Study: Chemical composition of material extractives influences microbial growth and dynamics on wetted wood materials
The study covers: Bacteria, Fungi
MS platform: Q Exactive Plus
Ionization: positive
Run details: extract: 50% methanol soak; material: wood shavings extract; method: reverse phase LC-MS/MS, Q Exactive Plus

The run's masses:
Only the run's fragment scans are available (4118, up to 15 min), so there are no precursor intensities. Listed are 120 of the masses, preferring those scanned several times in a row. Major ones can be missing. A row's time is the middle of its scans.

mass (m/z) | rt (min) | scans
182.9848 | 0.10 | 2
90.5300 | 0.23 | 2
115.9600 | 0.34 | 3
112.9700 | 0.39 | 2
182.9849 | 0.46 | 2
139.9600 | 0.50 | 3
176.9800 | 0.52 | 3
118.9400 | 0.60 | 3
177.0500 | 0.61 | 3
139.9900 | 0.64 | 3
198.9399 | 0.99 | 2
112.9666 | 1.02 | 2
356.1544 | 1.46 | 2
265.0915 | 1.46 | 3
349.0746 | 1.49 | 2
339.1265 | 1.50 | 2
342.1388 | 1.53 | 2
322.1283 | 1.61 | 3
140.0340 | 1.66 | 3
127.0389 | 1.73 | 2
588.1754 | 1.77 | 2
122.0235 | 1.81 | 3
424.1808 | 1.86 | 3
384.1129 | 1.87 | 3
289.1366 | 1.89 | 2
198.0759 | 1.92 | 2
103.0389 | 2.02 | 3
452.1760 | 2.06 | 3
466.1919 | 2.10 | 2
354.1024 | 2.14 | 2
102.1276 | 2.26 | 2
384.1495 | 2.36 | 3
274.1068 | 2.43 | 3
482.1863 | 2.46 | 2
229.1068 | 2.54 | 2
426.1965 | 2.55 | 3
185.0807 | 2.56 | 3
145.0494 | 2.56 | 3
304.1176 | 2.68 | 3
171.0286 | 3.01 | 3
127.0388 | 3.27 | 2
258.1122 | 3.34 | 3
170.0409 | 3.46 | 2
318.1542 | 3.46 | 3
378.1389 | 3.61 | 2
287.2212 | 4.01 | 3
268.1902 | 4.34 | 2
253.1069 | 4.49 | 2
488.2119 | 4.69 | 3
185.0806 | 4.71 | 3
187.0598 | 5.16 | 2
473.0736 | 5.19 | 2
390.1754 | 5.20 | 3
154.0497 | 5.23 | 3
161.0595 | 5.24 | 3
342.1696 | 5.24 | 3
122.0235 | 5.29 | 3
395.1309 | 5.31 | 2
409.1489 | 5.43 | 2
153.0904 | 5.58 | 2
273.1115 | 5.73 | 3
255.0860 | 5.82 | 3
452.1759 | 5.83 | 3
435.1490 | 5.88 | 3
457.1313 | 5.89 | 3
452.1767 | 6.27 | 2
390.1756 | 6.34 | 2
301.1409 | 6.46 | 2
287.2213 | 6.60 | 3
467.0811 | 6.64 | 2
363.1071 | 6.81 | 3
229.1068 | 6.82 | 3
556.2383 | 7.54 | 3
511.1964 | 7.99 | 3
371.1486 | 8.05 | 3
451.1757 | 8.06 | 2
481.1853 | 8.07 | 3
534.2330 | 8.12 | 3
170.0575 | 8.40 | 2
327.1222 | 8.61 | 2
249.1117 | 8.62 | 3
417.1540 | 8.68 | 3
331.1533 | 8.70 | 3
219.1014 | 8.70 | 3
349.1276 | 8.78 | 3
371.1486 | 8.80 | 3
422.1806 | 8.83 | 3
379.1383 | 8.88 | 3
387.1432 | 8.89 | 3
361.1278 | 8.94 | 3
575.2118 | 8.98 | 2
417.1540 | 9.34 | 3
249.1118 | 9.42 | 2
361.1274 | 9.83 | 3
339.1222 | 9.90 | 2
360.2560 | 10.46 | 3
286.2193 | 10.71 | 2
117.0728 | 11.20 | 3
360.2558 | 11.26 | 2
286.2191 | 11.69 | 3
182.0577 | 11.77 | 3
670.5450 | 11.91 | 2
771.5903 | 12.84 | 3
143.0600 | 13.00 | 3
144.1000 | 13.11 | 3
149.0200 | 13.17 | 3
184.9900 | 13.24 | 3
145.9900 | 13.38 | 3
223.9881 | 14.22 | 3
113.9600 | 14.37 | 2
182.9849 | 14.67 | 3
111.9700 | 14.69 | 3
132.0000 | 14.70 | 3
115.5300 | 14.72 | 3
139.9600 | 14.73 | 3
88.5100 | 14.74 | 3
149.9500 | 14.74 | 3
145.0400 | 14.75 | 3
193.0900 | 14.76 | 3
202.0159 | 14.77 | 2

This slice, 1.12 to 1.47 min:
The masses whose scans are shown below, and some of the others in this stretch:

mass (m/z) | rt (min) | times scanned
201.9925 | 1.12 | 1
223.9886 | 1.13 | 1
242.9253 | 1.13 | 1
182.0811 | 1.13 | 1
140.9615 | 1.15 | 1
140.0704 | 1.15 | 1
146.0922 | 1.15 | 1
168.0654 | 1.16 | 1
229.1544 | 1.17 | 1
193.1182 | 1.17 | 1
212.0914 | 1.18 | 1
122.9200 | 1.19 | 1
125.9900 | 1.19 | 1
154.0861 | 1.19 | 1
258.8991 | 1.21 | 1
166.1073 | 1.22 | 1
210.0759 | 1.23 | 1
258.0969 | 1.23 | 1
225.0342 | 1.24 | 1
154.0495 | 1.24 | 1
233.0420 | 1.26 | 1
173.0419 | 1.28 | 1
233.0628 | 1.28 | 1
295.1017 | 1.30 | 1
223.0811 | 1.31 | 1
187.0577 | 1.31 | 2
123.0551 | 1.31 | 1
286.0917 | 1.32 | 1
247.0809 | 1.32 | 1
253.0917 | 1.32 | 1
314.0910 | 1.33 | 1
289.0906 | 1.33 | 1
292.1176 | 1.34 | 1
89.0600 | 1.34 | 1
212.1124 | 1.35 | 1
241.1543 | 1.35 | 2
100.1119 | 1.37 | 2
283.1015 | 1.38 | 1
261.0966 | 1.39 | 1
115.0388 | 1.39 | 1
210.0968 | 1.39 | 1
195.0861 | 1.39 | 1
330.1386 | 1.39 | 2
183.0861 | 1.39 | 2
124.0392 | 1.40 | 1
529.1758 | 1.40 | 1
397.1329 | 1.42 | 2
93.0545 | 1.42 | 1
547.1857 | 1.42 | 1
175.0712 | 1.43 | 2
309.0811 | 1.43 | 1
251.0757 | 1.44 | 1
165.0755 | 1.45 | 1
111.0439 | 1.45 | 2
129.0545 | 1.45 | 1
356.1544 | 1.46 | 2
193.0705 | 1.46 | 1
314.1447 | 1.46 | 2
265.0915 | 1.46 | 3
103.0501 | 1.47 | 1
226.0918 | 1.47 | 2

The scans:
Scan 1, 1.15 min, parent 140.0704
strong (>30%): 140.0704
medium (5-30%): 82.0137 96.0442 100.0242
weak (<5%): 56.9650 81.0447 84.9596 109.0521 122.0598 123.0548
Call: The ion is C7H10NO2+.
Peaks: 96.0442 C5H6NO+ (C2H4O lost) | 109.0521 C6H7NO+• | 122.0598 C7H8NO+ (H2O lost) | 140.0704 C7H10NO2+ precursor
Structure candidates for C7H9NO2 [M+H]+, most likely first: 1-(2-hydroxyethyl)pyridin-4-one, O=c1ccn(CCO)cc1: 0.16 | not listed: 0.84

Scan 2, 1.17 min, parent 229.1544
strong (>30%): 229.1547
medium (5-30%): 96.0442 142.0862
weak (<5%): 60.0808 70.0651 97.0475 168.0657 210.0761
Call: The ion is C11H21N2O3+. Class: Carboxylic acids and derivatives.
Peaks: 60.0808 C3H10N+ | 70.0651 C4H8N+ | 96.0442 C5H6NO+ | 142.0862 C7H12NO2+ (C4H9NO lost) | 229.1547 C11H21N2O3+ precursor
Structure candidates for C11H21N2O3 [M]+, most likely first: C[N+](C)(C)CCC(=O)N1CCCC1C(=O)O (in silico): 0.18 | not listed: 0.82

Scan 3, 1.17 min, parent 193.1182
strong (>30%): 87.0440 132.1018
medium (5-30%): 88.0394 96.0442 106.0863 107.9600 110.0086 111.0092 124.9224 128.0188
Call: Likely formula C7H16N2O4 ([M+H]+, ion C7H17N2O4+).
Peaks: 87.0440 C4H7O2+ | 88.0394 C3H6NO2+ | 96.0442 C5H6NO+ | 106.0863 C4H12NO2+ (C3H5NO2 lost) | 132.1018 C6H14NO2+ (CH3NO2 lost)
Structure candidates for C7H16N2O4 [M+H]+, most likely first: 2-[bis(2-hydroxyethyl)amino]ethyl carbamate, NC(=O)OCCN(CCO)CCO: 0.36 | not listed: 0.64

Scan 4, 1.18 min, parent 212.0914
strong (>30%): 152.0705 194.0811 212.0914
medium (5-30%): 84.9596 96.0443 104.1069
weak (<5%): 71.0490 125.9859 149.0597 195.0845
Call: The ion is C10H14NO4+.
Peaks: 71.0490 C4H7O+ | 96.0443 C5H6NO+ | 149.0597 C9H9O2+ (CH5NO2 lost) | 152.0705 C8H10NO2+ (C2H4O2 lost) | 194.0811 C10H12NO3+ (H2O lost) | 212.0914 C10H14NO4+ precursor

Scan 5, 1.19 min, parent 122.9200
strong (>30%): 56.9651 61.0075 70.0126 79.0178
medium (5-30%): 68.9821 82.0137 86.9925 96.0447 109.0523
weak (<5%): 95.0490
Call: Formula: undetermined. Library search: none.

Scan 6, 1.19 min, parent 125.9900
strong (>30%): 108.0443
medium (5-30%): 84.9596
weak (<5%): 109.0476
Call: Reads as inorganic or metal-containing ion. A better scan would help confirm this.

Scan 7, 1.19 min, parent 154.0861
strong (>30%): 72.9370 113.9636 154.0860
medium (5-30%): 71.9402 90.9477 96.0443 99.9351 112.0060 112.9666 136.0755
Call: Likely formula C8H11NO2 ([M+H]+, ion C8H12NO2+). Some main peaks are unassigned, so the spectrum may be mixed.

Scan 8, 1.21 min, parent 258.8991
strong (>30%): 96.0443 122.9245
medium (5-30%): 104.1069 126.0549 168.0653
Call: Reads as inorganic or metal-containing ion.

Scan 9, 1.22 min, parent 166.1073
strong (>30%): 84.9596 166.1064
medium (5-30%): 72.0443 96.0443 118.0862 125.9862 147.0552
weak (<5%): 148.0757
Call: Tentative composition C6H16NO4+. Another ion of the same compound would help confirm this. Some main peaks are unassigned, so the spectrum may be mixed.

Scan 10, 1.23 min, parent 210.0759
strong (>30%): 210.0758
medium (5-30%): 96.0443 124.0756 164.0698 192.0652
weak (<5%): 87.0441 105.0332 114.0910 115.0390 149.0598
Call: Likely formula C10H11NO4 ([M+H]+, ion C10H12NO4+).
Peaks: 87.0441 C4H7O2+ | 96.0443 C5H6NO+ | 105.0332 C7H5O+ | 115.0390 C5H7O3+ (C5H5NO lost) | 124.0756 C7H10NO+ (C3H2O3 lost) | 149.0598 C9H9O2+ (CH3NO2 lost) | 164.0698 C9H10NO2+ (CH2O2 lost) | 192.0652 C10H10NO3+ (H2O lost) | 210.0758 C10H12NO4+ precursor

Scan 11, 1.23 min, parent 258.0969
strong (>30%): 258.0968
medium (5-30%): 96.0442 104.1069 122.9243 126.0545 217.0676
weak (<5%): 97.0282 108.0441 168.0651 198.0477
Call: Tentative composition C11H16NO6+.
Peaks: 96.0442 C5H6NO+ | 97.0282 C5H5O2+ | 108.0441 C6H6NO+ | 126.0545 C6H8NO2+ | 168.0651 C8H10NO3+ (C3H6O3 lost) | 258.0968 C11H16NO6+ precursor

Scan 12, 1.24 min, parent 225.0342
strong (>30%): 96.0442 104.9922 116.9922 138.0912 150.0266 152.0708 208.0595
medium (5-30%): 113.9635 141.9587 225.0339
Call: Small ions: 96.0442 C5H6NO+. Formula: undetermined. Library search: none.

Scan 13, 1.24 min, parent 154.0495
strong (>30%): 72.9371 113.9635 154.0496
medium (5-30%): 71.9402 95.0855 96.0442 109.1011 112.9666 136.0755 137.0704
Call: Likely formula C7H7NO3 ([M+H]+, ion C7H8NO3+).

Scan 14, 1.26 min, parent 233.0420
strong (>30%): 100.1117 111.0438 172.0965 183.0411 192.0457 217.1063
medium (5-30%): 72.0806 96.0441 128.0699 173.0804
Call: Small ions: 111.0438 C6H7O2+, 96.0441 C5H6NO+, 72.0806 C4H10N+. Formula: undetermined. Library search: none.

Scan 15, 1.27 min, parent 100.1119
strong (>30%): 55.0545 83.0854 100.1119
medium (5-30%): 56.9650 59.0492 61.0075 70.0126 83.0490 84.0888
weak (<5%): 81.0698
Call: The ion is C6H14N+. Class: Organonitrogen compounds.
Peaks: 55.0545 C4H7+ (C2H7N lost) | 83.0854 C6H11+ (NH3 lost) | 100.1119 C6H14N+ precursor

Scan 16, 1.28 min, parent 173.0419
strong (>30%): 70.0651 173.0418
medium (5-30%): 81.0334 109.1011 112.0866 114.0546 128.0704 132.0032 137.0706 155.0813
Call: Formula: undetermined. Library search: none.

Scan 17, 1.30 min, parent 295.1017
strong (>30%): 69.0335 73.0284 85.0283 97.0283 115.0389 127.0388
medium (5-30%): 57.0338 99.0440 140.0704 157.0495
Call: The ion is C11H19O9+.
Peaks: 57.0338 C3H5O+ | 69.0335 C4H5O+ | 73.0284 C3H5O2+ | 85.0283 C4H5O2+ | 97.0283 C5H5O2+ | 99.0440 C5H7O2+ | 115.0389 C5H7O3+ | 127.0388 C6H7O3+ | 157.0495 C7H9O4+
Structure candidates for C11H20O10 [M+H-H2O]+, most likely first: Vicianose, OC1COC(OCC2OC(O)C(O)C(O)C2O)C(O)C1O: 0.15 | O=CC(O)C(O)C(O)COC1OC(CO)C(O)C(O)C1O: 0.03 | not listed: 0.82

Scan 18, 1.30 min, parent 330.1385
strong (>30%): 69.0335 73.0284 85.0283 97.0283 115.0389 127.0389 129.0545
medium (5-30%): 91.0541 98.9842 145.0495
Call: Likely formula C11H20O10 ([M+NH4]+, ion C11H24NO10+).
Peaks: 69.0335 C4H5O+ | 73.0284 C3H5O2+ | 85.0283 C4H5O2+ | 91.0541 C7H7+ | 97.0283 C5H5O2+ | 115.0389 C5H7O3+ | 127.0389 C6H7O3+ | 129.0545 C6H9O3+ | 145.0495 C6H9O4+
Structure candidates for C11H20O10 [M+NH4]+, most likely first: OCC1(O)COC(OCC2OC(O)C(O)C(O)C2O)C1O: 0.19 | OCC1OC(OC2OCC(O)(CO)C2O)C(O)C(O)C1O: 0.16 | not listed: 0.65

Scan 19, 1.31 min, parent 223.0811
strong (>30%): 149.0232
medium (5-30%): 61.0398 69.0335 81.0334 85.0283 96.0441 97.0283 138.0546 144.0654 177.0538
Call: Likely formula C8H14O7 ([M+H]+, ion C8H15O7+).

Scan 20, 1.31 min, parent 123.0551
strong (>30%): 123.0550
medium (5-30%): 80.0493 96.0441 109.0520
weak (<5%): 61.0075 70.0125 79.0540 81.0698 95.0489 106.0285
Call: C6H6N2O, seen as [M+H]+; assigned to Nicotinamide, NC(=O)c1cccnc1. Class: Pyridines and derivatives.
Peaks: 80.0493 C5H6N+ (HNCO lost) | 96.0441 C5H6NO+ (HCN lost) | 106.0285 C6H4NO+ (NH3 lost) | 123.0550 C6H7N2O+ precursor
Structure candidates for C6H6N2O [M+H]+, most likely first: Nicotinamide, NC(=O)c1cccnc1: 0.91 | not listed: 0.09

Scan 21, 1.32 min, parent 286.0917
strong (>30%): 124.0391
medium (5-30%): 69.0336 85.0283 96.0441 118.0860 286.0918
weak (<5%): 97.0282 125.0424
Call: The ion is C12H16NO7+.
Peaks: 69.0336 C4H5O+ | 85.0283 C4H5O2+ | 96.0441 C5H6NO+ | 97.0282 C5H5O2+ | 118.0860 C5H12NO2+ | 124.0391 C6H6NO2+ | 286.0918 C12H16NO7+ precursor
Structure candidates for C12H16NO7 [M]+, most likely first: N-Glucosylnicotinate, O=C(O)c1ccc[n+](C2OC(CO)C(O)C(O)C2O)c1: 0.42 | not listed: 0.58

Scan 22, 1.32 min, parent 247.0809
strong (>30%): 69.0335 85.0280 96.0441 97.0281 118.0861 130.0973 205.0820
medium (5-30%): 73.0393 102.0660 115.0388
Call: Mass differences fit C5H8O4 to 115.0388, C6H10O5 to 85.0280. Small ions: 115.0388 C5H7O3+, 102.0660 C3H8N3O+, 97.0281 C5H5O2+, 96.0441 C5H6NO+, 85.0280 C4H5O2+, 73.0393 C2H5N2O+, 69.0335 C4H5O+. Formula: undetermined. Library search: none.

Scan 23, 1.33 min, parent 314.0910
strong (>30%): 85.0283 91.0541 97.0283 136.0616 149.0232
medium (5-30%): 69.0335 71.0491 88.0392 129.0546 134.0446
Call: [M+H]+ of C11H15N5O4S; best candidate, uncertain: 5'-Deoxy-5'-(methylsulfinyl)adenosine, C[S+]([O-])CC1OC(n2cnc3c(N)ncnc32)C(O)C1O.
Peaks: 69.0335 C4H5O+ | 71.0491 C4H7O+ | 85.0283 C4H5O2+ | 88.0392 C3H6NO2+ | 91.0541 C7H7+ | 97.0283 C5H5O2+ | 129.0546 C6H9O3+ | 134.0446 C4H8NO4+ | 136.0616 C5H6N5+ | 149.0232 C8H5O3+
Structure candidates for C11H15N5O4S [M+H]+, most likely first: 5'-Deoxy-5'-(methylsulfinyl)adenosine, C[S+]([O-])CC1OC(n2cnc3c(N)ncnc32)C(O)C1O: 0.57 | not listed: 0.43

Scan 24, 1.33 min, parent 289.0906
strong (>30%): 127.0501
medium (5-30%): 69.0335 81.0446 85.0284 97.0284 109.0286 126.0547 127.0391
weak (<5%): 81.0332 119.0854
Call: Tentative composition C12H17O8+. A better scan would help confirm this. Some main peaks are unassigned, so the spectrum may be mixed.

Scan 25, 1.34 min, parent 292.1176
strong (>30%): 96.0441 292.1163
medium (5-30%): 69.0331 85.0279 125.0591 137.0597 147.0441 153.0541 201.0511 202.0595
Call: Ranked ion formulas (unconfirmed): C15H18NO5+, score 0.67. If right, neutral C15H17NO5, [M+H]+. Under C15H18NO5+: peaks explained: 153.0541 C8H9O3+, 147.0441 C9H7O2+, 137.0597 C8H9O2+, 125.0591 C7H9O2+, 96.0441 C5H6NO+, 85.0279 C4H5O2+, 69.0331 C4H5O+. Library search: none.

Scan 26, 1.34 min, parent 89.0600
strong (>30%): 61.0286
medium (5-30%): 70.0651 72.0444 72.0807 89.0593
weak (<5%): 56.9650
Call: Mass differences fit C2H4 to 61.0286. Small ions: 61.0286 C2H5O2+. Formula: undetermined. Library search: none.

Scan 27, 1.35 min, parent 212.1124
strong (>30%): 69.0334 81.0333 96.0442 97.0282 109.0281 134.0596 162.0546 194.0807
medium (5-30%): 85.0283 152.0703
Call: Tentative composition C7H18NO6+. A better scan would help confirm this.
Peaks: 69.0334 C4H5O+ | 81.0333 C5H5O+ | 85.0283 C4H5O2+ | 96.0442 C5H6NO+ | 97.0282 C5H5O2+ | 109.0281 C6H5O2+

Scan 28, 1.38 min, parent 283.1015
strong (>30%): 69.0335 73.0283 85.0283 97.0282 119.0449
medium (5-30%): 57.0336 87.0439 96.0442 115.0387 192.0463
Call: Small ions: 115.0387 C5H7O3+, 97.0282 C5H5O2+, 96.0442 C5H6NO+, 87.0439 C4H7O2+, 85.0283 C4H5O2+, 73.0283 C3H5O2+, 69.0335 C4H5O+, 57.0336 C3H5O+. Formula: undetermined. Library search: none.

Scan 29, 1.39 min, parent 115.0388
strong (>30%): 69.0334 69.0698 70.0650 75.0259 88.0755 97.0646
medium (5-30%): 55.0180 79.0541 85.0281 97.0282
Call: Mass differences fit H2O to 97.0282, CH2O to 85.0281, CH2O2 to 69.0334, C2H4O2 to 55.0180. Small ions: 97.0282 C5H5O2+, 85.0281 C4H5O2+, 69.0334 C4H5O+, 55.0180 C3H3O+. Formula: undetermined. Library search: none.

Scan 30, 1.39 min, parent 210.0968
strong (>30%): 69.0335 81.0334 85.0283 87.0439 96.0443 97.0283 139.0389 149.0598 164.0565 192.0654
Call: Tentative composition C7H16NO6+.
Peaks: 69.0335 C4H5O+ | 81.0334 C5H5O+ | 85.0283 C4H5O2+ | 87.0439 C4H7O2+ | 97.0283 C5H5O2+ | 139.0389 C7H7O3+

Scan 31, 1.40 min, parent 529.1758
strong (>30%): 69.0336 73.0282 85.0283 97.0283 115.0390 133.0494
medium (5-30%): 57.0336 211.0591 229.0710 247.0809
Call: Tentative composition C20H33O16+.
Peaks: 57.0336 C3H5O+ | 69.0336 C4H5O+ | 73.0282 C3H5O2+ | 85.0283 C4H5O2+ | 97.0283 C5H5O2+ | 115.0390 C5H7O3+ | 133.0494 C5H9O4+ | 211.0591 C10H11O5+ | 229.0710 C10H13O6+ | 247.0809 C10H15O7+

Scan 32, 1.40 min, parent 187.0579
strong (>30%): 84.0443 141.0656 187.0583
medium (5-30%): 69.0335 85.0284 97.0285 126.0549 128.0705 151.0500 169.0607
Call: Small ions: 141.0656 C6H9N2O2+, 84.0443 C4H6NO+. Formula: undetermined. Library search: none.

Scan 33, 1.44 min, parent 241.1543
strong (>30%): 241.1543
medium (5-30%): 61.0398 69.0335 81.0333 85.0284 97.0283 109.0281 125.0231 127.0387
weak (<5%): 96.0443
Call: Ranked ion formulas (unconfirmed): C12H21N2O3+, score 0.58. If right, neutral C12H20N2O3, [M+H]+. Under C12H21N2O3+: assigned ions: 127.0387 C6H7O3+, 125.0231 C6H5O3+, 109.0281 C6H5O2+, 97.0283 C5H5O2+, 96.0443 C5H6NO+, 85.0284 C4H5O2+, 81.0333 C5H5O+, 69.0335 C4H5O+. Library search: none.

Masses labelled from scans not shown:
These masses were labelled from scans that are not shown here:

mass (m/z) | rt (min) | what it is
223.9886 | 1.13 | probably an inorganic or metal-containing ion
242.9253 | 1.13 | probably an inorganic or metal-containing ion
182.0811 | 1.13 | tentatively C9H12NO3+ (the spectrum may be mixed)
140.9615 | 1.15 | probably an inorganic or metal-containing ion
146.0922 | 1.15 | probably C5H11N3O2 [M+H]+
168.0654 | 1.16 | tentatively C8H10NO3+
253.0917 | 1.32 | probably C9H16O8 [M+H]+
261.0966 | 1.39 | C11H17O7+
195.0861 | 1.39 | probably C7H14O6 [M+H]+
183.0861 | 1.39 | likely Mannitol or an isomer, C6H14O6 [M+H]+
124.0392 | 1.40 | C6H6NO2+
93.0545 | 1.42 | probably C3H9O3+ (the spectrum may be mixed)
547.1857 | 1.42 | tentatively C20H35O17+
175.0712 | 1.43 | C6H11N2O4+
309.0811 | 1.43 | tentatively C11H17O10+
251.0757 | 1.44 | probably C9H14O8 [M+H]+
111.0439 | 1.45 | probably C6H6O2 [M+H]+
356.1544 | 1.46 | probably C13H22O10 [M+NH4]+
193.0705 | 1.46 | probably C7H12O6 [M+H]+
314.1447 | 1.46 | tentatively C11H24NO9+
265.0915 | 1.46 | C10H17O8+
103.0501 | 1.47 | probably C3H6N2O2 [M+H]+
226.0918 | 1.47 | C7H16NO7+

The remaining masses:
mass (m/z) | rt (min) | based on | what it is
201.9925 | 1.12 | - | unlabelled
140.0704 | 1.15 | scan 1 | C7H10NO2+
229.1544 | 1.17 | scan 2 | C11H21N2O3+
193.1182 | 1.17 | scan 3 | probably C7H16N2O4 [M+H]+
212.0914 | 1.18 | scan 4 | C10H14NO4+
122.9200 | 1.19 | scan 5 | unlabelled
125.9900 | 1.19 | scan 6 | probably an inorganic or metal-containing ion
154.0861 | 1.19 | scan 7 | probably C8H11NO2 [M+H]+ (the spectrum may be mixed)
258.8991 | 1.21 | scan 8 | probably an inorganic or metal-containing ion
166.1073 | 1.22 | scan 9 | tentatively C6H16NO4+ (the spectrum may be mixed)
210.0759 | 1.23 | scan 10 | probably C10H11NO4 [M+H]+
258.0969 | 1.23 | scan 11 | tentatively C11H16NO6+
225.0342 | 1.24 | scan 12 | unlabelled
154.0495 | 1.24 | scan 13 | probably C7H7NO3 [M+H]+
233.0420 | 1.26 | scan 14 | unlabelled
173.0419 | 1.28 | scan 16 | unlabelled
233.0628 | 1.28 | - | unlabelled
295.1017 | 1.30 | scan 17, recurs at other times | C11H19O9+ (perhaps background, or a peak's tail)
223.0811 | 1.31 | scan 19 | probably C8H14O7 [M+H]+
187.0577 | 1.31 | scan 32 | unlabelled
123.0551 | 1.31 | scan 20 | Nicotinamide, C6H6N2O [M+H]+
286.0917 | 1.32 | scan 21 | C12H16NO7+
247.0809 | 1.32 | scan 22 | unlabelled
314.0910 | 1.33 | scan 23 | tentatively 5'-Deoxy-5'-(methylsulfinyl)adenosine, C11H15N5O4S [M+H]+
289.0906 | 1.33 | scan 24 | tentatively C12H17O8+ (the spectrum may be mixed)
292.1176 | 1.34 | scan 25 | unlabelled
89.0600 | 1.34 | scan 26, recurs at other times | unlabelled (perhaps background, or a peak's tail)
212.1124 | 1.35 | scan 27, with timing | probably [M+NH4]+ of the molecule that gives 195.0861 (C7H14O6)
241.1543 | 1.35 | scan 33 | unlabelled
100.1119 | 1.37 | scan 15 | C6H14N+
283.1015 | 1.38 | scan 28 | unlabelled
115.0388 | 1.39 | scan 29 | unlabelled
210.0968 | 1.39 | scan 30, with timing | probably [M+NH4]+ of the molecule that gives 193.0705 (C7H12O6)
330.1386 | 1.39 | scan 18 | probably C11H20O10 [M+NH4]+
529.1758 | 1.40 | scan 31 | tentatively C20H33O16+
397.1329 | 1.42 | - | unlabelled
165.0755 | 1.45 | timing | probably [M+H-H2O]+ of the molecule that gives 183.0861 (likely Mannitol or an isomer)
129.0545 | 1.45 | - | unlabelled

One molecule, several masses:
- At 1.39 min, 2 masses probably come from one molecule, C7H14O6: 195.0861 [M+H]+ and 212.1124 [M+NH4]+.
- At 1.39 min, 2 masses probably come from one molecule, likely Mannitol or an isomer (C6H14O6): 183.0861 [M+H]+ and 165.0755 [M+H-H2O]+.
- At 1.46 min, 2 masses probably come from one molecule, C7H12O6: 193.0705 [M+H]+ and 210.0968 [M+NH4]+.